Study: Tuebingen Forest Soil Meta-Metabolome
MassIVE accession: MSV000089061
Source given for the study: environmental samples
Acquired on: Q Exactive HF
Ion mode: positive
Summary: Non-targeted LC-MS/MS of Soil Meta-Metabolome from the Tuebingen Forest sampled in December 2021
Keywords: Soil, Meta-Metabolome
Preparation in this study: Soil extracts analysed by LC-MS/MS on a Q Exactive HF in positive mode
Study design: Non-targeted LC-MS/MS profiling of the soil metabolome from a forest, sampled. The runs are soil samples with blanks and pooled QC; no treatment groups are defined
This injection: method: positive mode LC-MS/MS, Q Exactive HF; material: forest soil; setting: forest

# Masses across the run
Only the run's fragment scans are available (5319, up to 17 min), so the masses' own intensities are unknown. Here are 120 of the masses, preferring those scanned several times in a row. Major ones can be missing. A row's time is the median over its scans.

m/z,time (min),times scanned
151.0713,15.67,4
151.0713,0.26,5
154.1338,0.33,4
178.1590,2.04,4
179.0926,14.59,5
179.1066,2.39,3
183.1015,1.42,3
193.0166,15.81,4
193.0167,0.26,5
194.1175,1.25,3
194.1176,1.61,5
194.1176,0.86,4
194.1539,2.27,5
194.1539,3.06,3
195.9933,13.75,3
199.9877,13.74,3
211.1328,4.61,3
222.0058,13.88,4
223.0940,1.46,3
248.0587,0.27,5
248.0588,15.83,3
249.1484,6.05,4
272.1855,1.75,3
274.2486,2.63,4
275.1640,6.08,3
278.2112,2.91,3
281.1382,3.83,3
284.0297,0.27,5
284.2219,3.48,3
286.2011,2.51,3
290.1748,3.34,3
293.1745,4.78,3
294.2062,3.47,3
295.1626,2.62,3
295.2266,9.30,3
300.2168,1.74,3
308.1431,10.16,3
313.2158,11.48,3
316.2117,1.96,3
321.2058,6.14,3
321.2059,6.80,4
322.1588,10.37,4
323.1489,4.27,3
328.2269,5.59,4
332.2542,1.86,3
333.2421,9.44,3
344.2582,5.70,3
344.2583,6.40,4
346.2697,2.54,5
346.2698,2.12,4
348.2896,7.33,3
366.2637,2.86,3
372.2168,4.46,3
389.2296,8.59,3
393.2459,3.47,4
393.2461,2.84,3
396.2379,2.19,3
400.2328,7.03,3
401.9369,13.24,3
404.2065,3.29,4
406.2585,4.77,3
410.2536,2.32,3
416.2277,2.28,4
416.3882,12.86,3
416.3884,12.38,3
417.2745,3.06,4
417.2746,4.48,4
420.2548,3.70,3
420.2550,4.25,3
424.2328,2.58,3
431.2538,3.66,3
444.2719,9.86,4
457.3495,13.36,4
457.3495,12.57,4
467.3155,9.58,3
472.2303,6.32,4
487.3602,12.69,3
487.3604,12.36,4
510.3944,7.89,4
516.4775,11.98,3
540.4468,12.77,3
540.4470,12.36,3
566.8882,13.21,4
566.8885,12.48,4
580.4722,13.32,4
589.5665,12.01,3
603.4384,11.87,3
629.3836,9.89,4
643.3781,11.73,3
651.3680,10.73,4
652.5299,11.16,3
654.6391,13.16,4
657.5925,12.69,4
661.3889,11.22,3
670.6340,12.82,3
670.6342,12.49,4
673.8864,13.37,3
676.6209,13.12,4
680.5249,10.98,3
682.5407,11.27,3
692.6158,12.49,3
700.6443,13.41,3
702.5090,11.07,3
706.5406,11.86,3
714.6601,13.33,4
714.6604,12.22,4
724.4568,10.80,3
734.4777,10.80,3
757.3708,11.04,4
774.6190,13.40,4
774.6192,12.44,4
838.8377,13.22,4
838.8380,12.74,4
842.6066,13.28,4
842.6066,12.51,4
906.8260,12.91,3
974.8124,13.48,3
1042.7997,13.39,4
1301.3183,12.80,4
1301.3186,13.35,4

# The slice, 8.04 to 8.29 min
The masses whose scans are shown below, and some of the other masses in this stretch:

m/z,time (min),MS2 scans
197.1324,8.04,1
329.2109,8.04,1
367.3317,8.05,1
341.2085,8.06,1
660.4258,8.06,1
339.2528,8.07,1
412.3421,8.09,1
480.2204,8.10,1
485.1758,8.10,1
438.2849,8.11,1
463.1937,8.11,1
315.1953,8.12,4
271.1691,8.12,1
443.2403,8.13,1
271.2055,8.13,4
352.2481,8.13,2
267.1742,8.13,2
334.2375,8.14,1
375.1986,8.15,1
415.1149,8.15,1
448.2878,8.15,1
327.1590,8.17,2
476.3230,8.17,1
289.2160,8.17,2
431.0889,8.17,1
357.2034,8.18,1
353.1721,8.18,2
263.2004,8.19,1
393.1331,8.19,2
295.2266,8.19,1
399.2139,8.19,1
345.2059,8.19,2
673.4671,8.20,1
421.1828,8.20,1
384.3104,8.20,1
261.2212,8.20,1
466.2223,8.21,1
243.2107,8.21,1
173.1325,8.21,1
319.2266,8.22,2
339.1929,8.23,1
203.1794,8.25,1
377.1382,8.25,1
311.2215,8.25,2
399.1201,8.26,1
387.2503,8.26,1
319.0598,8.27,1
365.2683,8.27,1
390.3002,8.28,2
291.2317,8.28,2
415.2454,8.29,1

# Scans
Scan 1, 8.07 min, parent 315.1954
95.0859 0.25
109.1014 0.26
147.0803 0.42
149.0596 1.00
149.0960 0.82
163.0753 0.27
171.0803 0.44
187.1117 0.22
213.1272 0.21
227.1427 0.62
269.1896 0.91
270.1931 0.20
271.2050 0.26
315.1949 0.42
The ion is C20H27O3+.
Fragment ions: 315.1949 C20H27O3+ (precursor); 269.1896 C19H25O+; 227.1427 C16H19O+; 213.1272 C15H17O+; 187.1117 C13H15O+; 171.0803 C12H11O+; 163.0753 C10H11O2+; 149.0596 C9H9O2+; 147.0803 C10H11O+; 109.1014 C8H13+; 95.0859 C7H11+

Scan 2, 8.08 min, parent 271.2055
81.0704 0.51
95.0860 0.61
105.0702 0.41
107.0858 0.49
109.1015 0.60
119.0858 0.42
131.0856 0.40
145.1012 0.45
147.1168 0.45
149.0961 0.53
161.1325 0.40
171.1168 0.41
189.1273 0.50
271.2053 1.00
The ion is C19H27O+.
Fragment ions: 271.2053 C19H27O+ (precursor); 189.1273 C13H17O+; 171.1168 C13H15+; 161.1325 C12H17+; 119.0858 C9H11+; 109.1015 C8H13+; 107.0858 C8H11+; 105.0702 C8H9+; 95.0860 C7H11+; 81.0704 C6H9+

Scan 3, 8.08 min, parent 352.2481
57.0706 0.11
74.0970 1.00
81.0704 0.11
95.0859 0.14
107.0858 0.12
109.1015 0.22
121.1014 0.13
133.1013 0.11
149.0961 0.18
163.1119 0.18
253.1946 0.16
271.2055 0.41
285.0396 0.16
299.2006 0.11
The ion is C20H34NO4+.
Fragment ions: 299.2006 C20H27O2+; 271.2055 C19H27O+; 253.1946 C19H25+; 163.1119 C11H15O+; 109.1015 C8H13+; 107.0858 C8H11+; 95.0859 C7H11+; 81.0704 C6H9+; 57.0706 C4H9+

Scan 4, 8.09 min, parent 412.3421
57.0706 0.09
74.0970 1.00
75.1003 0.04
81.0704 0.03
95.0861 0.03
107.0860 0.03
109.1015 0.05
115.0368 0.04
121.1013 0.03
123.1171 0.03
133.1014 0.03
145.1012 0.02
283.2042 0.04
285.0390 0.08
The ion is C24H46NO4+.
Fragment ions: 109.1015 C8H13+; 57.0706 C4H9+

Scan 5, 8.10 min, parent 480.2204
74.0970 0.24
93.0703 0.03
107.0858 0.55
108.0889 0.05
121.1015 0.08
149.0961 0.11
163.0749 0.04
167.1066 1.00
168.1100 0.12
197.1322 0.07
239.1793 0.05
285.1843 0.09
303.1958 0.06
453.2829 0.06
Fragments with one fitting formula: 107.0858 C8H11+, 74.0970 C4H12N+.

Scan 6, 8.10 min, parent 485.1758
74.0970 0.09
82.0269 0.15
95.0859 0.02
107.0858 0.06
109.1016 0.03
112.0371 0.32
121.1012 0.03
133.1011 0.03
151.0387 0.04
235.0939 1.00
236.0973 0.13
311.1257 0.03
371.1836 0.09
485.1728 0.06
Fragments with one fitting formula: 107.0858 C8H11+, 74.0970 C4H12N+.

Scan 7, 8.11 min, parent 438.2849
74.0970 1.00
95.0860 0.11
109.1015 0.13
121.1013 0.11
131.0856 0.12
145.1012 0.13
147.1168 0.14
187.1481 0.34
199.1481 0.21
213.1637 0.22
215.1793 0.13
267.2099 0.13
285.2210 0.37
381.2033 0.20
Best ion formula, uncertain: C24H40NO6+.
Fragment ions: 285.2210 C20H29O+; 215.1793 C16H23+; 213.1637 C16H21+; 199.1481 C15H19+; 187.1481 C14H19+; 109.1015 C8H13+; 95.0860 C7H11+

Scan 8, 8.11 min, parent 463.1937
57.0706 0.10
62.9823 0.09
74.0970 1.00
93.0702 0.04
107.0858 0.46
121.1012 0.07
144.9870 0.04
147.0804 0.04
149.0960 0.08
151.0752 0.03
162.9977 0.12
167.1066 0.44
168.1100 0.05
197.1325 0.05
Best ion formula, uncertain: C22H32NaO9+. This ion alone may not settle the call. Some main peaks are unassigned, so the spectrum may be mixed.

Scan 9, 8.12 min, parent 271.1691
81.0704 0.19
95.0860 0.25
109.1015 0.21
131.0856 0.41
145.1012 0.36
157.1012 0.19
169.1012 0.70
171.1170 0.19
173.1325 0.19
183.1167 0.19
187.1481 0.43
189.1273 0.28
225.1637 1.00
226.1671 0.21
The ion is C18H23O2+.
Fragment ions: 225.1637 C17H21+; 189.1273 C13H17O+; 187.1481 C14H19+; 183.1167 C14H15+; 171.1170 C13H15+; 169.1012 C13H13+; 157.1012 C12H13+; 109.1015 C8H13+; 95.0860 C7H11+; 81.0704 C6H9+

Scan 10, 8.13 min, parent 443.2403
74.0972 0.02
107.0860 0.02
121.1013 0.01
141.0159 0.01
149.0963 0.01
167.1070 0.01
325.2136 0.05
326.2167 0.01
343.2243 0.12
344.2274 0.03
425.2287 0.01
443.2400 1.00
Ion C24H36NaO6+, likely [M+Na]+ of C24H36O6; structure open.
Ranked candidates for C24H36O6 [M+Na]+: CC(C)C1(O)C=C2C(=O)CC3C(C)(COC(=O)CCC(=O)O)CCCC3(C)C2CC1, p=0.32; Abiesadine w, CC(C)C12C=C3CCC4C(C)(COC(=O)CCC(=O)O)CCCC4(C)C3(CC1)OO2, p=0.09; not listed, p=0.59
Fragment ions: 443.2400 C24H36NaO6+ (precursor); 343.2243 C20H32NaO3+; 325.2136 C20H30NaO2+; 167.1070 C10H15O2+; 141.0159 C4H6NaO4+; 107.0860 C8H11+

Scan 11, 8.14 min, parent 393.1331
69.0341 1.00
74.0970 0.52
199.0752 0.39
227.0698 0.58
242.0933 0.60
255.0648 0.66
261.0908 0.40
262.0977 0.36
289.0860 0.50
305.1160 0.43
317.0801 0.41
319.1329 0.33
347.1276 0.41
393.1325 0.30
The ion is C23H21O6+.
Fragment ions: 393.1325 C23H21O6+ (precursor); 347.1276 C22H19O4+; 319.1329 C21H19O3+; 289.0860 C19H13O3+; 261.0908 C18H13O2+; 255.0648 C15H11O4+; 242.0933 C15H14O3+•; 227.0698 C14H11O3+; 199.0752 C13H11O2+; 69.0341 C4H5O+

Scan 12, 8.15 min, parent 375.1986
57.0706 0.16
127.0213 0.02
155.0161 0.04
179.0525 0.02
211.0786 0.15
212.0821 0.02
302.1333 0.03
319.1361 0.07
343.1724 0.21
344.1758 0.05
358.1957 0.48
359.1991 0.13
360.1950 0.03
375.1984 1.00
Likely iron adduct ion: FeC18H38NOCl+.

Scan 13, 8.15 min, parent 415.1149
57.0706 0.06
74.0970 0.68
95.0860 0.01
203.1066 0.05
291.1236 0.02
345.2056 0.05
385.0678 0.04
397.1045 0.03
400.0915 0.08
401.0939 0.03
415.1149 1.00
Best ion formula, uncertain: C23H20NaO6+. This ion alone may not settle the call.

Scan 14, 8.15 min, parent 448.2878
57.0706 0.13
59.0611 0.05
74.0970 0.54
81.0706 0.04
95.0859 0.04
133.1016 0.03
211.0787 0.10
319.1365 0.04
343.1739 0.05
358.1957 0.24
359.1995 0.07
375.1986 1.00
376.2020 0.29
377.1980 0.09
Ranked ion formulas (unconfirmed): C26H42NO3S+, score 0.38.

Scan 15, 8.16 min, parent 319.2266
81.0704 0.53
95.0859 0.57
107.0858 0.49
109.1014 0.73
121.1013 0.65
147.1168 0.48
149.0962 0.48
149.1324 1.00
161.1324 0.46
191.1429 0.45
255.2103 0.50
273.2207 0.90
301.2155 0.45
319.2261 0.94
Ion C20H31O3+, likely [M+H]+ of C20H30O3; structure open.
Ranked candidates: Isosteviol, CC12CCC3C(CCC4C(C)(C(=O)O)CCCC34C)(CC1=O)C2 as [M+H]+, p=0.23; Steviol, C=C1CC23CCC4C(C)(C(=O)O)CCCC4(C)C2CCC1(O)C3 as [M+H]+, p=0.15; C=C1CCC2C(C)(C(=O)O)CCCC2(C)C1CCC(=CCO)CO as [M+H-H2O]+, p=0.04; not listed, p=0.58
Fragment ions: 319.2261 C20H31O3+ (precursor); 273.2207 C19H29O+; 255.2103 C19H27+; 191.1429 C13H19O+; 161.1324 C12H17+; 149.1324 C11H17+; 109.1014 C8H13+; 107.0858 C8H11+; 95.0859 C7H11+; 81.0704 C6H9+

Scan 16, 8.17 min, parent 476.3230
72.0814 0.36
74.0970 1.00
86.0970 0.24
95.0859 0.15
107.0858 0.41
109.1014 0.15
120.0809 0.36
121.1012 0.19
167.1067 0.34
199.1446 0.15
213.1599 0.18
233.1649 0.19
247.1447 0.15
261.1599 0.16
Fragments with one fitting formula: 120.0809 C8H10N+, 109.1014 C8H13+, 107.0858 C8H11+, 95.0859 C7H11+, 86.0970 C5H12N+, 74.0970 C4H12N+. Often a marker: 120.0809 (phenylalanine immonium), 86.0970 (leucine or isoleucine immonium); isomers are possible.

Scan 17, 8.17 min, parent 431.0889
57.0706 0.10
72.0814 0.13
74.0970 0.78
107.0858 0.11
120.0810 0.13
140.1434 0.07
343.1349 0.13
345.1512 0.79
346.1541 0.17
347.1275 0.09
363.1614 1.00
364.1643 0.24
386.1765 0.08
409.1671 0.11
Fragments with one fitting formula: 140.1434 C9H18N+, 120.0810 C8H10N+, 107.0858 C8H11+, 74.0970 C4H12N+.

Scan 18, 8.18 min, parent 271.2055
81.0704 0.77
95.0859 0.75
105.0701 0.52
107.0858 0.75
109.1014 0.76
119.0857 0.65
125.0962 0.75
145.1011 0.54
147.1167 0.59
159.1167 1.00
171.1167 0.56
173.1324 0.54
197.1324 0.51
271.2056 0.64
The ion is C19H27O+.
Fragment ions: 271.2056 C19H27O+ (precursor); 197.1324 C15H17+; 171.1167 C13H15+; 125.0962 C8H13O+; 119.0857 C9H11+; 109.1014 C8H13+; 107.0858 C8H11+; 105.0701 C8H9+; 95.0859 C7H11+; 81.0704 C6H9+

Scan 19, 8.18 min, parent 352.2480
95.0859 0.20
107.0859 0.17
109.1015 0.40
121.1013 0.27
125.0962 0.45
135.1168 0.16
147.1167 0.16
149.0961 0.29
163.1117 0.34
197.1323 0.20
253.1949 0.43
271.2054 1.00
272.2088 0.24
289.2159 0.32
The ion is C20H34NO4+.
Fragment ions: 289.2159 C19H29O2+; 271.2054 C19H27O+; 253.1949 C19H25+; 163.1117 C11H15O+; 125.0962 C8H13O+; 109.1015 C8H13+; 107.0859 C8H11+; 95.0859 C7H11+

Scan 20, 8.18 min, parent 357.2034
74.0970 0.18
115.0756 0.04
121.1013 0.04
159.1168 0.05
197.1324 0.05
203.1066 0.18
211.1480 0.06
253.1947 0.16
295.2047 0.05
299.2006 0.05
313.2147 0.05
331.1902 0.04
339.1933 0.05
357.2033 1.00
Neutral losses: H2O to 339.1933, CO2 to 313.2147. Fragments with one fitting formula: 115.0756 C6H11O2+.

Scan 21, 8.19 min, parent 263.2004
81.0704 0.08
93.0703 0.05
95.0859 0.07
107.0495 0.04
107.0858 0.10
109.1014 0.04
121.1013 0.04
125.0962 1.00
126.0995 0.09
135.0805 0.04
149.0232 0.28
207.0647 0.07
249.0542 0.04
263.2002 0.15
The ion is C17H27O2+.
Fragment ions: 263.2002 C17H27O2+ (precursor); 125.0962 C8H13O+; 109.1014 C8H13+; 107.0858 C8H11+; 107.0495 C7H7O+; 95.0859 C7H11+; 93.0703 C7H9+; 81.0704 C6H9+

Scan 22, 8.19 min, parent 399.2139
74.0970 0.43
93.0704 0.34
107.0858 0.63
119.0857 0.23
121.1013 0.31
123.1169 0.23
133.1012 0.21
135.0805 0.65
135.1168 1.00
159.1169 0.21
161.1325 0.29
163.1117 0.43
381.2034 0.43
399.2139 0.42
Ion C22H32NaO5+, likely [M+Na]+ of C22H32O5; structure open.
Fragment ions: 399.2139 C22H32NaO5+ (precursor); 381.2034 C22H30NaO4+; 163.1117 C11H15O+; 161.1325 C12H17+; 135.0805 C9H11O+; 119.0857 C9H11+; 107.0858 C8H11+; 93.0704 C7H9+

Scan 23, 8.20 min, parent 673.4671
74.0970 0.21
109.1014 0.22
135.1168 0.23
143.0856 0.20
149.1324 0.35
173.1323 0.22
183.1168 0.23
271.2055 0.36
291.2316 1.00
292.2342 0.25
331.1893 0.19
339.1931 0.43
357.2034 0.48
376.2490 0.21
The ion is C40H65O8+.
Fragment ions: 291.2316 C19H31O2+; 271.2055 C19H27O+; 183.1168 C14H15+; 149.1324 C11H17+; 143.0856 C11H11+; 109.1014 C8H13+

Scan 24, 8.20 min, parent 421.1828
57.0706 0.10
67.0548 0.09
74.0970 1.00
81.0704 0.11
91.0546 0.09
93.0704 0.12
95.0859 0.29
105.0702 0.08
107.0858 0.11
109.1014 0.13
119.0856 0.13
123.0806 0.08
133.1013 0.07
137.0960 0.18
Fragments with one fitting formula: 137.0960 C9H13O+, 123.0806 C8H11O+, 119.0856 C9H11+, 109.1014 C8H13+, 107.0858 C8H11+, 105.0702 C8H9+, 95.0859 C7H11+, 93.0704 C7H9+, 91.0546 C7H7+, 81.0704 C6H9+, 74.0970 C4H12N+.

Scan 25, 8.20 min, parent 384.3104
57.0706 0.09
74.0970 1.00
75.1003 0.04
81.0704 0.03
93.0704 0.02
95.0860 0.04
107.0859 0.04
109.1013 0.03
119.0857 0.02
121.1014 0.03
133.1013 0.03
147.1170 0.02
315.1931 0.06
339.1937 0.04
Best ion formula, uncertain: C22H42NO4+.
Fragment ions: 74.0970 C4H12N+; 57.0706 C4H9+

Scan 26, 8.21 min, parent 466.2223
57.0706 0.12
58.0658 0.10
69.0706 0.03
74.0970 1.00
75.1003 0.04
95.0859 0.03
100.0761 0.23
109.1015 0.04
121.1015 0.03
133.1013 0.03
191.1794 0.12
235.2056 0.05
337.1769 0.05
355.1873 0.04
Ranked ion formulas (unconfirmed): C27H32NO6+, score 0.64. Top candidate: [M+H]+ of C27H31NO6. Assuming C27H32NO6+: assigned product ions: 191.1794 C14H23+, 100.0761 C5H10NO+, 74.0970 C4H12N+, 58.0658 C3H8N+, 57.0706 C4H9+.

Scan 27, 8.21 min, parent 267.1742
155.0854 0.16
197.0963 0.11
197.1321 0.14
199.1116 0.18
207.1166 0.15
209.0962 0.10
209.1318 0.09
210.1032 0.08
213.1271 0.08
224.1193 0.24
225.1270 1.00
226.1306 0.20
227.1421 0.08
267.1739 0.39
The ion is C19H23O+.
Fragment ions: 267.1739 C19H23O+ (precursor); 225.1270 C16H17O+; 224.1193 C16H16O+•; 213.1271 C15H17O+; 209.0962 C15H13O+; 207.1166 C16H15+; 199.1116 C14H15O+; 197.1321 C15H17+; 197.0963 C14H13O+; 155.0854 C12H11+

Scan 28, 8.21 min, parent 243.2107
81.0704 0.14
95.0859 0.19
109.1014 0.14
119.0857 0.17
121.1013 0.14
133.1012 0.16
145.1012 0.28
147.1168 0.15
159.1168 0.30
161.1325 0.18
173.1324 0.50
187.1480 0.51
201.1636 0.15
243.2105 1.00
The ion is C18H27+.
Fragment ions: 243.2105 C18H27+ (precursor); 201.1636 C15H21+; 187.1480 C14H19+; 161.1325 C12H17+; 119.0857 C9H11+; 109.1014 C8H13+; 95.0859 C7H11+; 81.0704 C6H9+

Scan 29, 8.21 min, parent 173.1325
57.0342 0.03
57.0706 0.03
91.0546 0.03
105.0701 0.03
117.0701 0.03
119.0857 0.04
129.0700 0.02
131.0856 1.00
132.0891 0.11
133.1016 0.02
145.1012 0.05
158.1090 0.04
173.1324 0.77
The ion is C13H17+.
Fragment ions: 119.0857 C9H11+

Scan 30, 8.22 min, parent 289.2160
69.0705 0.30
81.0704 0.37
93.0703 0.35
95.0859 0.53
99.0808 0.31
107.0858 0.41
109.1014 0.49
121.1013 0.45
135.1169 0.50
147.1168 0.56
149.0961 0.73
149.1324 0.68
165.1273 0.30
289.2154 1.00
The ion is C19H29O2+.
Fragment ions: 289.2154 C19H29O2+ (precursor); 165.1273 C11H17O+; 149.1324 C11H17+; 109.1014 C8H13+; 107.0858 C8H11+; 99.0808 C6H11O+; 95.0859 C7H11+; 93.0703 C7H9+; 81.0704 C6H9+; 69.0705 C5H9+

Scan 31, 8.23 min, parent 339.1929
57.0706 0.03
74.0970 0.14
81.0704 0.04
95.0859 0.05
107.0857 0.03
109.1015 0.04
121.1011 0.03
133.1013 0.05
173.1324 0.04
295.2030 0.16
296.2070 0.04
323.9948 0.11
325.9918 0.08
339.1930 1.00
Ion C20H28NaO3+, likely [M+Na]+ of C20H28O3; structure open.
Fragment ions: 339.1930 C20H28NaO3+ (precursor); 295.2030 C19H28NaO+; 109.1015 C8H13+; 107.0857 C8H11+; 95.0859 C7H11+; 81.0704 C6H9+; 57.0706 C4H9+

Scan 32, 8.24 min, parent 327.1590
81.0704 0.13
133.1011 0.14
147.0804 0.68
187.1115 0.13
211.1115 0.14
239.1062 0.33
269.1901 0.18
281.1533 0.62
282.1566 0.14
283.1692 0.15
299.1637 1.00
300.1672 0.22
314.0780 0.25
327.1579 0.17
Ion C20H23O4+, likely [M+H]+ of C20H22O4; structure open.
Ranked candidates for C20H22O4 [M+H]+: triptonolide, CC(C)c1ccc2c(c1O)C(=O)CC1C3=C(CCC21C)C(=O)OC3, p=0.26; CC(C)C1=CC2=CC3OC(=O)C4(C)CCC=C(C2=C(O)C1=O)C34C, p=0.05; Triptoquinonide, CC(C)C1=CC(=O)C2=C(CCC3C4=C(CCC23C)C(=O)OC4)C1=O, p=0.04; not listed, p=0.65
Fragment ions: 327.1579 C20H23O4+ (precursor); 299.1637 C19H23O3+; 283.1692 C19H23O2+; 281.1533 C19H21O2+; 239.1062 C16H15O2+; 211.1115 C15H15O+; 187.1115 C13H15O+; 147.0804 C10H11O+; 81.0704 C6H9+

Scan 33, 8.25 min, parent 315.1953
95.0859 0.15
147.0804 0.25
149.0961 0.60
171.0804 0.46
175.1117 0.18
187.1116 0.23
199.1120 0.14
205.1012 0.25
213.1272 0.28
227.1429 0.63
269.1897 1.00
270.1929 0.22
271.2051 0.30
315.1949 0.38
The ion is C20H27O3+.
Fragment ions: 315.1949 C20H27O3+ (precursor); 271.2051 C19H27O+; 269.1897 C19H25O+; 227.1429 C16H19O+; 213.1272 C15H17O+; 199.1120 C14H15O+; 187.1116 C13H15O+; 175.1117 C12H15O+; 171.0804 C12H11O+; 147.0804 C10H11O+; 95.0859 C7H11+

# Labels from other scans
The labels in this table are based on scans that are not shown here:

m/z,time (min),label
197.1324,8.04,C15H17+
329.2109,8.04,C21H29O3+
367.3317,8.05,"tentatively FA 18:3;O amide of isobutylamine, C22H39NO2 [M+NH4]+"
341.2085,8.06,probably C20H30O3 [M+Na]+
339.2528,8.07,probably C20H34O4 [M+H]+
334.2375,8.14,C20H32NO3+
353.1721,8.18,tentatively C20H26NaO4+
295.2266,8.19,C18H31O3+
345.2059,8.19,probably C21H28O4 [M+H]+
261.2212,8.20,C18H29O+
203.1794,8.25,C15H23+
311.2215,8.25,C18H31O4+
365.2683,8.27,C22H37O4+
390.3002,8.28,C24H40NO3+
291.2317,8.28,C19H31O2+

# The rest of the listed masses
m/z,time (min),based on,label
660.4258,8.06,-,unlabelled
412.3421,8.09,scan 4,C24H46NO4+
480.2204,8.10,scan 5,unlabelled
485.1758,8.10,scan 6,unlabelled
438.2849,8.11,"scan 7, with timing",probably [M+NH4]+ of the molecule that gives 443.2403 (C24H36O6)
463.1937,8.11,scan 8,tentatively C22H32NaO9+ (the spectrum may be mixed)
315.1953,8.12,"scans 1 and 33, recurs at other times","C20H27O3+ (perhaps background, or a peak's tail)"
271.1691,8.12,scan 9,C18H23O2+
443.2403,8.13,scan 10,probably C24H36O6 [M+Na]+
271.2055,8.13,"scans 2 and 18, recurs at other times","C19H27O+ (perhaps background, or a peak's tail)"
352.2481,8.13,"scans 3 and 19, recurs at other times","C20H34NO4+ (perhaps background, or a peak's tail)"
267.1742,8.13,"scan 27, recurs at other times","C19H23O+ (perhaps background, or a peak's tail)"
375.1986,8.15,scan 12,probably an iron adduct ion
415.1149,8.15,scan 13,tentatively C23H20NaO6+
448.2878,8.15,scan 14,unlabelled
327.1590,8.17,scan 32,probably C20H22O4 [M+H]+
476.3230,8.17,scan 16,unlabelled
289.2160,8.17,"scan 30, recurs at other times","C19H29O2+ (perhaps background, or a peak's tail)"
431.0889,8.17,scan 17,unlabelled
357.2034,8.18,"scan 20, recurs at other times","unlabelled (perhaps background, or a peak's tail)"
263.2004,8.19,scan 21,C17H27O2+
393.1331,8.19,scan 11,C23H21O6+
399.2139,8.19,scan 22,probably C22H32O5 [M+Na]+
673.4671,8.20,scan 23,C40H65O8+
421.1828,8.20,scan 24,unlabelled
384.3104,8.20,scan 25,tentatively C22H42NO4+
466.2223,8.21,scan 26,unlabelled
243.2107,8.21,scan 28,C18H27+
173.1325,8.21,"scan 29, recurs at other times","C13H17+ (perhaps background, or a peak's tail)"
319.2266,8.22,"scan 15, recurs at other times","probably C20H30O3 [M+H]+ (perhaps background, or a peak's tail)"
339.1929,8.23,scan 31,probably C20H28O3 [M+Na]+
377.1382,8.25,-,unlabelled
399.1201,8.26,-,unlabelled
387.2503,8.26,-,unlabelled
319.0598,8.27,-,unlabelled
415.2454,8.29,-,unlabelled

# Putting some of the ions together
- At 8.13 min, 2 masses probably come from one molecule, C24H36O6: 443.2403 [M+Na]+ and 438.2849 [M+NH4]+.